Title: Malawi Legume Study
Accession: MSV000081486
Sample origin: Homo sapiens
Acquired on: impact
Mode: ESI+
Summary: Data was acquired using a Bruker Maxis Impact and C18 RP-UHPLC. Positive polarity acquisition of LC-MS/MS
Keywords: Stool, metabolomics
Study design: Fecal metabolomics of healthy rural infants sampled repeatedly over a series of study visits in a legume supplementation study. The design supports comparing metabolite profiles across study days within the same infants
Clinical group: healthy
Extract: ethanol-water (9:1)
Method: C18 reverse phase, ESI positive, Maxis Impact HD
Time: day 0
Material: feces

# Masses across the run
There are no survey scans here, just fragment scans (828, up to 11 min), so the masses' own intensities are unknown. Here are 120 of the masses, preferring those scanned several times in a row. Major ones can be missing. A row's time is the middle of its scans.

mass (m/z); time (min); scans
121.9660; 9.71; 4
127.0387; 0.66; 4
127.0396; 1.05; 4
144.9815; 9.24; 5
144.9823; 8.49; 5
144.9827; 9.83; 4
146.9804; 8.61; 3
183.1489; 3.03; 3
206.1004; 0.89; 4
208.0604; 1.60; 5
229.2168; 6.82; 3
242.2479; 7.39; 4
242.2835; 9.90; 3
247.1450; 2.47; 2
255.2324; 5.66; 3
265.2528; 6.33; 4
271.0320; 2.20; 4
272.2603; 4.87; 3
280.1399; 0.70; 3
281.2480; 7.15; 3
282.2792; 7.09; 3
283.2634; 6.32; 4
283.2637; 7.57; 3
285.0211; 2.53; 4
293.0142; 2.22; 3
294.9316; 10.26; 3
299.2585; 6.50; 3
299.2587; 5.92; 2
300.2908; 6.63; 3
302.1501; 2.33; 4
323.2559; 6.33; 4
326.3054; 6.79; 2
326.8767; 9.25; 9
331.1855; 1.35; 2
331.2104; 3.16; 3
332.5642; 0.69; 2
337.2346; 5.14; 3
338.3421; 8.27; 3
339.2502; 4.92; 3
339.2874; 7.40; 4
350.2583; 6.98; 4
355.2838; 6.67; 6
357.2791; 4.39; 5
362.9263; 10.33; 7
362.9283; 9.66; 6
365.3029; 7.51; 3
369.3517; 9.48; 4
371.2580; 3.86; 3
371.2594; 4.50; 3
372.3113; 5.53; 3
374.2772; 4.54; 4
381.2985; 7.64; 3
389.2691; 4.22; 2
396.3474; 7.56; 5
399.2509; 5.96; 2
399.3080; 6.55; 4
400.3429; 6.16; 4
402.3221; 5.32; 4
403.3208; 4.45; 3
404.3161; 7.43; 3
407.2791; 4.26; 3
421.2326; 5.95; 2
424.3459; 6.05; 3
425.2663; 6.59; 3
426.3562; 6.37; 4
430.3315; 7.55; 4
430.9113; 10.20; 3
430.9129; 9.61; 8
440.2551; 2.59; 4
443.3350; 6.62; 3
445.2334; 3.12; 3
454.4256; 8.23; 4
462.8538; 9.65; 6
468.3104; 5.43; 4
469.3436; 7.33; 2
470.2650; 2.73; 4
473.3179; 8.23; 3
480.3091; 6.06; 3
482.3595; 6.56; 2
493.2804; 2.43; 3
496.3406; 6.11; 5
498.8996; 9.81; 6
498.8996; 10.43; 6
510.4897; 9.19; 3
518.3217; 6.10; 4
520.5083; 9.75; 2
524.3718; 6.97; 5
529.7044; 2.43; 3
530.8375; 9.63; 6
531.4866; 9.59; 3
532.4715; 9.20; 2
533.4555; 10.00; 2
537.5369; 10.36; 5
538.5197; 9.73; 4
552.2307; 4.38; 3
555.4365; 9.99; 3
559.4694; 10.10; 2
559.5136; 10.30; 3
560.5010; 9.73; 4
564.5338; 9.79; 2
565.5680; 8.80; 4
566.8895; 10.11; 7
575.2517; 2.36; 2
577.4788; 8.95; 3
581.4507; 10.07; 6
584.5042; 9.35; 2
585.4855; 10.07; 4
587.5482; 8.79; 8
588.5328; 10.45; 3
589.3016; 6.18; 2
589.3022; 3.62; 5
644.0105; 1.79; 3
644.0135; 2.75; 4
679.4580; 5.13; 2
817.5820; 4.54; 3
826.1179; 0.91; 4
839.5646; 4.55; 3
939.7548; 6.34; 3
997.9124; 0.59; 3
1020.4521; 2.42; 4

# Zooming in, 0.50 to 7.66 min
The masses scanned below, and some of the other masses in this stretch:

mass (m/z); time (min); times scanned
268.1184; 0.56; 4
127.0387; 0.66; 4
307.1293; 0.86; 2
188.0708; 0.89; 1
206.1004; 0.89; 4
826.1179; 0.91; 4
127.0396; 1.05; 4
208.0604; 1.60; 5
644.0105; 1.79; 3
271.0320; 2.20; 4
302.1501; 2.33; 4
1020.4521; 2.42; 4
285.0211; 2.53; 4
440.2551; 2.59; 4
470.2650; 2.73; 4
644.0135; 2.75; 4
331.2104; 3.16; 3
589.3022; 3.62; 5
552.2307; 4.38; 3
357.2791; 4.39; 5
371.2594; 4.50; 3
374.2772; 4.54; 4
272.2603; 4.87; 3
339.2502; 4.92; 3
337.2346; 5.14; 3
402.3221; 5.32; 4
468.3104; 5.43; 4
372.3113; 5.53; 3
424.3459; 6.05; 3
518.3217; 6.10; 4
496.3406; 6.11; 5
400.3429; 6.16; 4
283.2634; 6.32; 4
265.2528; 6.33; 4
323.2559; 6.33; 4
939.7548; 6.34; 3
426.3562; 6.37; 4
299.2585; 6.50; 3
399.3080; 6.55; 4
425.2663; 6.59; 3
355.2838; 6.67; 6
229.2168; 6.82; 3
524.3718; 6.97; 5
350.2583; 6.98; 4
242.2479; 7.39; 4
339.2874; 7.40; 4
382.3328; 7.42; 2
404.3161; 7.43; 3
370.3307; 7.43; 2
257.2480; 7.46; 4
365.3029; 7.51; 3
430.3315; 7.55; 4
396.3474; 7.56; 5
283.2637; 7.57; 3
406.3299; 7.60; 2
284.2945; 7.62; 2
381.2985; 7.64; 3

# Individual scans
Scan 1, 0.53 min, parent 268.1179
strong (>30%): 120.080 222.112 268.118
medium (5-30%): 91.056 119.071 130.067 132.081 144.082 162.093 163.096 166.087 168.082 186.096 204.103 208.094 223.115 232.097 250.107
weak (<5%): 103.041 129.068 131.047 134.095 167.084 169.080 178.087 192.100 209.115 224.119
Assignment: Ion C13H18NO5+, likely [M+H]+ of C13H17NO5; structure open. Likely class: Carboxylic acids and derivatives.
Assigned peaks:
- m/z 119.071 C5H11O3+
- m/z 120.080 C8H10N+
- m/z 132.081 C9H10N+
- m/z 168.082 C12H10N+
- m/z 222.112 C12H16NO3+ (loss of CH2O2)
- m/z 232.097 C13H14NO3+ (loss of 2 H2O)
- m/z 250.107 C13H16NO4+ (loss of H2O)
- m/z 268.118 C13H18NO5+ (precursor)

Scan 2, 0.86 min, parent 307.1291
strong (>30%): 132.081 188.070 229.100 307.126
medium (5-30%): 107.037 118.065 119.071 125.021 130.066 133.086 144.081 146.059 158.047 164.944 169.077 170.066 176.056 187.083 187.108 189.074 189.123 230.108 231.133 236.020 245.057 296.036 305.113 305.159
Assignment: Ion C15H19N2O5+, likely [M+H]+ of C15H18N2O5; structure open. Likely class: Carboxylic acids and derivatives.
Assigned peaks:
- m/z 118.065 C8H8N+
- m/z 130.066 C9H8N+
- m/z 132.081 C9H10N+
- m/z 144.081 C10H10N+
- m/z 146.059 C9H8NO+
- m/z 169.077 C11H9N2+
- m/z 176.056 C6H10NO5+
- m/z 187.108 C8H15N2O3+
- m/z 188.070 C11H10NO2+
- m/z 245.057 C12H9N2O4+
- m/z 307.126 C15H19N2O5+ (precursor)
Possible structures for C15H18N2O5 [M+H]+ (probability):
- 0.26 CC(O)C(NC(Cc1c[nH]c2ccccc12)C(=O)O)C(=O)O
- 0.05 O=C(O)CC(O)CNC(Cc1c[nH]c2ccccc12)C(=O)O (in silico)
- 0.69 not listed

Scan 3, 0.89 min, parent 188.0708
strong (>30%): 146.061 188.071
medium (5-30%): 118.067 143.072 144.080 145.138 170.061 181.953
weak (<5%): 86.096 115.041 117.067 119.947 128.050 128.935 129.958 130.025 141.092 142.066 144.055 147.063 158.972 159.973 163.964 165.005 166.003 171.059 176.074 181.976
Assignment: Ion formula C11H10NO2+; adduct and structure open.
Assigned peaks:
- m/z 128.050 C9H6N+ (loss of C2H4O2)
- m/z 142.066 C10H8N+ (loss of CH2O2)
- m/z 144.080 C10H10N+ (loss of CO2)
- m/z 146.061 C9H8NO+ (loss of C2H2O)
- m/z 188.071 C11H10NO2+ (precursor)

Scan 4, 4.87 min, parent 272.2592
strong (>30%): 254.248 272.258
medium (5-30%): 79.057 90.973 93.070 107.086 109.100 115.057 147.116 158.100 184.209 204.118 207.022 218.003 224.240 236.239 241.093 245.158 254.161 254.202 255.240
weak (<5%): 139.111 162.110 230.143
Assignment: Ion formula C16H34NO2+; adduct and structure open.
Assigned peaks:
- m/z 93.070 C7H9+
- m/z 107.086 C8H11+
- m/z 109.100 C8H13+
- m/z 139.111 C9H15O+
- m/z 147.116 C11H15+
- m/z 254.248 C16H32NO+ (loss of H2O)
- m/z 272.258 C16H34NO2+ (precursor)

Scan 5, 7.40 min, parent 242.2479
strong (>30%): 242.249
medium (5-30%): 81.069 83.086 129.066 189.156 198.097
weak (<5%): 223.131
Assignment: Best ion formula, uncertain: C15H32NO+.

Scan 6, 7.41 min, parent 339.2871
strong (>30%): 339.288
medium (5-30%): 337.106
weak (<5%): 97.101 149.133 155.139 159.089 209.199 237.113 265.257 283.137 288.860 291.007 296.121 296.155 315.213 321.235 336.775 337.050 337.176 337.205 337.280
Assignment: Best ion formula, uncertain: C21H39O3+. This scan alone may not settle the call.

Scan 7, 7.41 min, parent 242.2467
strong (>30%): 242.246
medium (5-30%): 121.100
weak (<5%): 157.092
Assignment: Ion formula C15H32NO+; adduct and structure open. This scan alone may not settle the call.
Assigned peaks:
- m/z 121.100 C9H13+
- m/z 242.246 C15H32NO+ (precursor)

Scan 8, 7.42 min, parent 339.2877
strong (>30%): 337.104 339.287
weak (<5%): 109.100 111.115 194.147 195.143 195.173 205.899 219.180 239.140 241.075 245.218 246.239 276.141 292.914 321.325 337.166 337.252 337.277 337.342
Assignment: Best ion formula, uncertain: C21H39O3+. This scan alone may not settle the call.

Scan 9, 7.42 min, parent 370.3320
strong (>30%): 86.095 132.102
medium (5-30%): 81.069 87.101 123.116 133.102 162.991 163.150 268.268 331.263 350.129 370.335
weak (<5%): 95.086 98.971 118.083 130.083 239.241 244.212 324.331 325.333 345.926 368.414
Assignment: Ion formula C22H44NO3+; adduct and structure open. This scan alone may not settle the call.
Assigned peaks:
- m/z 81.069 C6H9+
- m/z 86.095 C5H12N+
- m/z 95.086 C7H11+
- m/z 123.116 C9H15+
- m/z 132.102 C6H14NO2+
- m/z 370.335 C22H44NO3+ (precursor)

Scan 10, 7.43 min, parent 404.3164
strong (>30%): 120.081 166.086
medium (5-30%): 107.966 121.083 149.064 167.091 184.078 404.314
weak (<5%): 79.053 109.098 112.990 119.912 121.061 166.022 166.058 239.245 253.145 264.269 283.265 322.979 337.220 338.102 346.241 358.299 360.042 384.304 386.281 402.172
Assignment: Tentatively Phe-C16:0, CCCCCCCCCCCCCCCC(=O)NC(Cc1ccccc1)C(=O)O or a related isomer (C25H41NO3, [M+H]+). This scan alone may not settle the call.
Assigned peaks:
- m/z 120.081 C8H10N+
- m/z 166.086 C9H12NO2+
- m/z 404.314 C25H42NO3+ (precursor)
Possible structures for C25H41NO3 [M+H]+ (probability):
- 0.29 Phe-C16:0, CCCCCCCCCCCCCCCC(=O)NC(Cc1ccccc1)C(=O)O
- 0.71 not listed

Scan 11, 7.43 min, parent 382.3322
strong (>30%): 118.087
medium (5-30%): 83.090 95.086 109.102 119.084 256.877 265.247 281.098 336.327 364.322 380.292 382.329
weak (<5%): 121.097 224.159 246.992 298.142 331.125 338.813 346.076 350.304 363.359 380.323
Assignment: Ion C23H44NO3+, likely [M+H]+ of C23H43NO3; structure open. This scan alone may not settle the call.
Assigned peaks:
- m/z 95.086 C7H11+
- m/z 109.102 C8H13+
- m/z 118.087 C5H12NO2+
- m/z 336.327 C22H42NO+ (loss of CH2O2)
- m/z 350.304 C22H40NO2+ (loss of CH4O)
- m/z 364.322 C23H42NO2+ (loss of H2O)

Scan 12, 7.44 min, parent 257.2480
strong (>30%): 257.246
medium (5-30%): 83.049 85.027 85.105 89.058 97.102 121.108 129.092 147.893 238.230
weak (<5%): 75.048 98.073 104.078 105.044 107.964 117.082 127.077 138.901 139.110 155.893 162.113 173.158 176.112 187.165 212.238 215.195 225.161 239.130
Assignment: Ion C16H33O2+, likely [M+H]+ of C16H32O2; structure open.

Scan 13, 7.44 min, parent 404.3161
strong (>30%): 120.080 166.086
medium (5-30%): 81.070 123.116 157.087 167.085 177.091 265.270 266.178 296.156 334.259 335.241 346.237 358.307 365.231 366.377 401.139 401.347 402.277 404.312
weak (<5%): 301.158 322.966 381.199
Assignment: Appears at about the same time as scan 11, and the two masses fit one molecule, C23H43NO3, as [M+H]+ there and [M+Na]+ here. From this scan alone: [M+H]+ of C25H41NO3; probably Phe-C16:0, CCCCCCCCCCCCCCCC(=O)NC(Cc1ccccc1)C(=O)O or a near isomer. Likely class: Carboxylic acids and derivatives.
Assigned peaks:
- m/z 81.070 C6H9+
- m/z 120.080 C8H10N+
- m/z 123.116 C9H15+
- m/z 157.087 C8H13O3+
- m/z 166.086 C9H12NO2+
- m/z 167.085 C13H11+
- m/z 177.091 C11H13O2+
- m/z 346.237 C21H32NO3+ (loss of C4H10)
- m/z 358.307 C24H40NO+ (loss of CH2O2)
- m/z 404.312 C25H42NO3+ (precursor)

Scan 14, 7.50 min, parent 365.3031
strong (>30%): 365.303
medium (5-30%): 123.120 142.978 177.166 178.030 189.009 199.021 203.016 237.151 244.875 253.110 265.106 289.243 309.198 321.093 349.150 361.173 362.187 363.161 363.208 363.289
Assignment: Best ion formula, uncertain: C23H41O3+. This scan alone may not settle the call.

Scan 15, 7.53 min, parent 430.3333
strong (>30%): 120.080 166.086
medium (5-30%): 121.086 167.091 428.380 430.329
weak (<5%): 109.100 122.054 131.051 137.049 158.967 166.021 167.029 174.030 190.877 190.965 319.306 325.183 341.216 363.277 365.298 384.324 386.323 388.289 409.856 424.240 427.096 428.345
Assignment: Ion formula C27H44NO3+; adduct and structure open. This scan alone may not settle the call.
Assigned peaks:
- m/z 120.080 C8H10N+
- m/z 166.086 C9H12NO2+
- m/z 430.329 C27H44NO3+ (precursor)

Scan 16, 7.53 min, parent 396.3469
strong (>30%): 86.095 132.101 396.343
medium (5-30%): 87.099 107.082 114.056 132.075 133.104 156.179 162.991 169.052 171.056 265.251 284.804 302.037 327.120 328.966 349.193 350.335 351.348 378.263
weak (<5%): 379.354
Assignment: Probably FA 18:1 amide of leucine, C24H45NO3, as [M+H]+. This scan alone may not settle the call.
Assigned peaks:
- m/z 86.095 C5H12N+
- m/z 132.101 C6H14NO2+
- m/z 265.251 C18H33O+
- m/z 396.343 C24H46NO3+ (precursor)

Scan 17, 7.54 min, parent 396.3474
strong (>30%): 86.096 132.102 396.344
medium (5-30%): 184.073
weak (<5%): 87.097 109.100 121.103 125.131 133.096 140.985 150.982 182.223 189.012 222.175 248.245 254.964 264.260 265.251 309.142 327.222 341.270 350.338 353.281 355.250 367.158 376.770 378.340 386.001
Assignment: A weak lead: FA 18:1 amide of leucine, C24H45NO3, [M+H]+. This scan alone may not settle the call.
Assigned peaks:
- m/z 86.096 C5H12N+
- m/z 132.102 C6H14NO2+
- m/z 265.251 C18H33O+
- m/z 396.344 C24H46NO3+ (precursor)

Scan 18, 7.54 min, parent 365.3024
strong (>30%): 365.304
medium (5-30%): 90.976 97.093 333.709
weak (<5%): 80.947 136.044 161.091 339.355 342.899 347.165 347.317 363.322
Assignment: Best ion formula, uncertain: C23H41O3+. This scan alone may not settle the call.

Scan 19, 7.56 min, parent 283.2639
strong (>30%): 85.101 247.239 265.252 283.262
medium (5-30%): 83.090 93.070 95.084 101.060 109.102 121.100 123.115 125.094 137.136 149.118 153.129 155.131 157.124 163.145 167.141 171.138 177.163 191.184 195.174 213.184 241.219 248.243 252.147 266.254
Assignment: Ion formula C18H35O2+; adduct and structure open.

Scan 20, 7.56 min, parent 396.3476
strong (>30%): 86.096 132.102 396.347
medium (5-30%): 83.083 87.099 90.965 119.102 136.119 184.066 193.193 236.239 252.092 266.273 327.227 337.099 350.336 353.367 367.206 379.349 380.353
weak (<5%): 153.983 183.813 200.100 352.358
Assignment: A weak lead: FA 18:1 amide of leucine, C24H45NO3, [M+H]+. This scan alone may not settle the call.
Assigned peaks:
- m/z 86.096 C5H12N+
- m/z 132.102 C6H14NO2+
- m/z 193.193 C14H25+
- m/z 352.358 C23H46NO+ (loss of CO2)
- m/z 396.347 C24H46NO3+ (precursor)

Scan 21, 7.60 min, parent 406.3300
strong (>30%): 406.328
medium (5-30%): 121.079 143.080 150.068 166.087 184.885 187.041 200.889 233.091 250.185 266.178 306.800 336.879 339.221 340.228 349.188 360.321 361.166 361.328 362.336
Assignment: Best ion formula, uncertain: C25H44NO3+. This scan alone may not settle the call.

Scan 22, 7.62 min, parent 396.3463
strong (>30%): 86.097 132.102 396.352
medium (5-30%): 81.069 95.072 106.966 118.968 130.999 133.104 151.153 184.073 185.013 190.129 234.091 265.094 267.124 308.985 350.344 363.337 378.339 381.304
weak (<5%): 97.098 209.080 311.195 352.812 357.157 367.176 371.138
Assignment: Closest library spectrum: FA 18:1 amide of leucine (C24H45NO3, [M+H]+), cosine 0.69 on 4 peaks; too weak to name it. Tentative formulas, best first: C24H46NO3+ 0.92. The first would be C24H45NO3 as [M+H]+. If C24H46NO3+: fragments: 378.339 C24H44NO2+, 350.344 C23H44NO+, 132.102 C6H14NO2+, 86.097 C5H12N+, 81.069 C6H9+.

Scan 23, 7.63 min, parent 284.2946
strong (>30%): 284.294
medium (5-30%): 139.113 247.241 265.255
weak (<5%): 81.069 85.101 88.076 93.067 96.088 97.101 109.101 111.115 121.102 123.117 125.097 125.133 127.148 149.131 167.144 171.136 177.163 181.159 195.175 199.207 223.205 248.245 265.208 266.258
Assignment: Best ion formula, uncertain: C18H38NO+.

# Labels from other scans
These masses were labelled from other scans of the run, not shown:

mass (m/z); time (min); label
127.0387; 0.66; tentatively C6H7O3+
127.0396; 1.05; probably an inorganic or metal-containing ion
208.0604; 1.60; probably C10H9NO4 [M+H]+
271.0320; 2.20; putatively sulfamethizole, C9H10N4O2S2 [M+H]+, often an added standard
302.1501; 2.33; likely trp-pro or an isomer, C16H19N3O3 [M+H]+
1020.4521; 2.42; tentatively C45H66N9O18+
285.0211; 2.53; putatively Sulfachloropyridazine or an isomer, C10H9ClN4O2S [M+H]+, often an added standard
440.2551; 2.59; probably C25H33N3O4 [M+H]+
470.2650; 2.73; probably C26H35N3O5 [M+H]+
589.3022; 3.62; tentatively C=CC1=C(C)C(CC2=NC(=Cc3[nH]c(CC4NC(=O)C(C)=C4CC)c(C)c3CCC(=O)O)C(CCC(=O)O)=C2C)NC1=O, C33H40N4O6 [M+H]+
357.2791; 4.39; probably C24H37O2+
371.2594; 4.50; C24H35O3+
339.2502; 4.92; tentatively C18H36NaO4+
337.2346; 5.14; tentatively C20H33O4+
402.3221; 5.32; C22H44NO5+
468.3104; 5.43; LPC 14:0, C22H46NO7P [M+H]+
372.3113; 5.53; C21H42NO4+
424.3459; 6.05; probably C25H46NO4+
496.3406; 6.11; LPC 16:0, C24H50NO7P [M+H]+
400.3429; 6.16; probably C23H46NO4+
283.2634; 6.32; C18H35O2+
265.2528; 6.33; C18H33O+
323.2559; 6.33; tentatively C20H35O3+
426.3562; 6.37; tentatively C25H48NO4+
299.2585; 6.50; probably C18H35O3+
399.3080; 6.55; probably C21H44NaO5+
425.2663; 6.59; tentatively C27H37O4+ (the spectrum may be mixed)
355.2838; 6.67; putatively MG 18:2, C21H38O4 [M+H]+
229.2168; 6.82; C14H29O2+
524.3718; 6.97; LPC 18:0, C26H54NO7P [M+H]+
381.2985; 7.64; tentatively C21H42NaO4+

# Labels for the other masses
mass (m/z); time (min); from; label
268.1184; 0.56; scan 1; probably C13H17NO5 [M+H]+
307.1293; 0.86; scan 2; probably C15H18N2O5 [M+H]+
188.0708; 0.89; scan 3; C11H10NO2+
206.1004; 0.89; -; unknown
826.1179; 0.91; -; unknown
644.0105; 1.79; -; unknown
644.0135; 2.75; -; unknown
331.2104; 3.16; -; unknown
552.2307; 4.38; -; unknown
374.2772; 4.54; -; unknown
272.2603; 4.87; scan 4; C16H34NO2+
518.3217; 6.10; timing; probably [M+Na]+ of the molecule that gives 496.3406 (LPC 16:0)
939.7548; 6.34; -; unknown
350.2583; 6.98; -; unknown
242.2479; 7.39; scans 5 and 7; tentatively C15H32NO+
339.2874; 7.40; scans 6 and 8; tentatively C21H39O3+
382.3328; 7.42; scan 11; probably C23H43NO3 [M+H]+
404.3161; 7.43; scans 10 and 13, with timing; likely Phe-C16:0 or an isomer, C25H41NO3 [M+H]+, though it may just be [M+Na]+ of the molecule that gives 382.3328 (C23H43NO3)
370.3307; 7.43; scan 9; probably C22H44NO3+
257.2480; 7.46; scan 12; probably C16H32O2 [M+H]+
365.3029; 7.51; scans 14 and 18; tentatively C23H41O3+
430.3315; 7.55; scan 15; probably C27H44NO3+
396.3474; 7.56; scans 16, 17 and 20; likely FA 18:1 amide of leucine, C24H45NO3 [M+H]+
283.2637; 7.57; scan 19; probably C18H35O2+
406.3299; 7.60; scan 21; tentatively C25H44NO3+
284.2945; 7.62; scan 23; tentatively C18H38NO+

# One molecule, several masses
- At 6.11 min, 2 masses probably come from one molecule, LPC 16:0 (C24H50NO7P): 496.3406 [M+H]+ and 518.3217 [M+Na]+.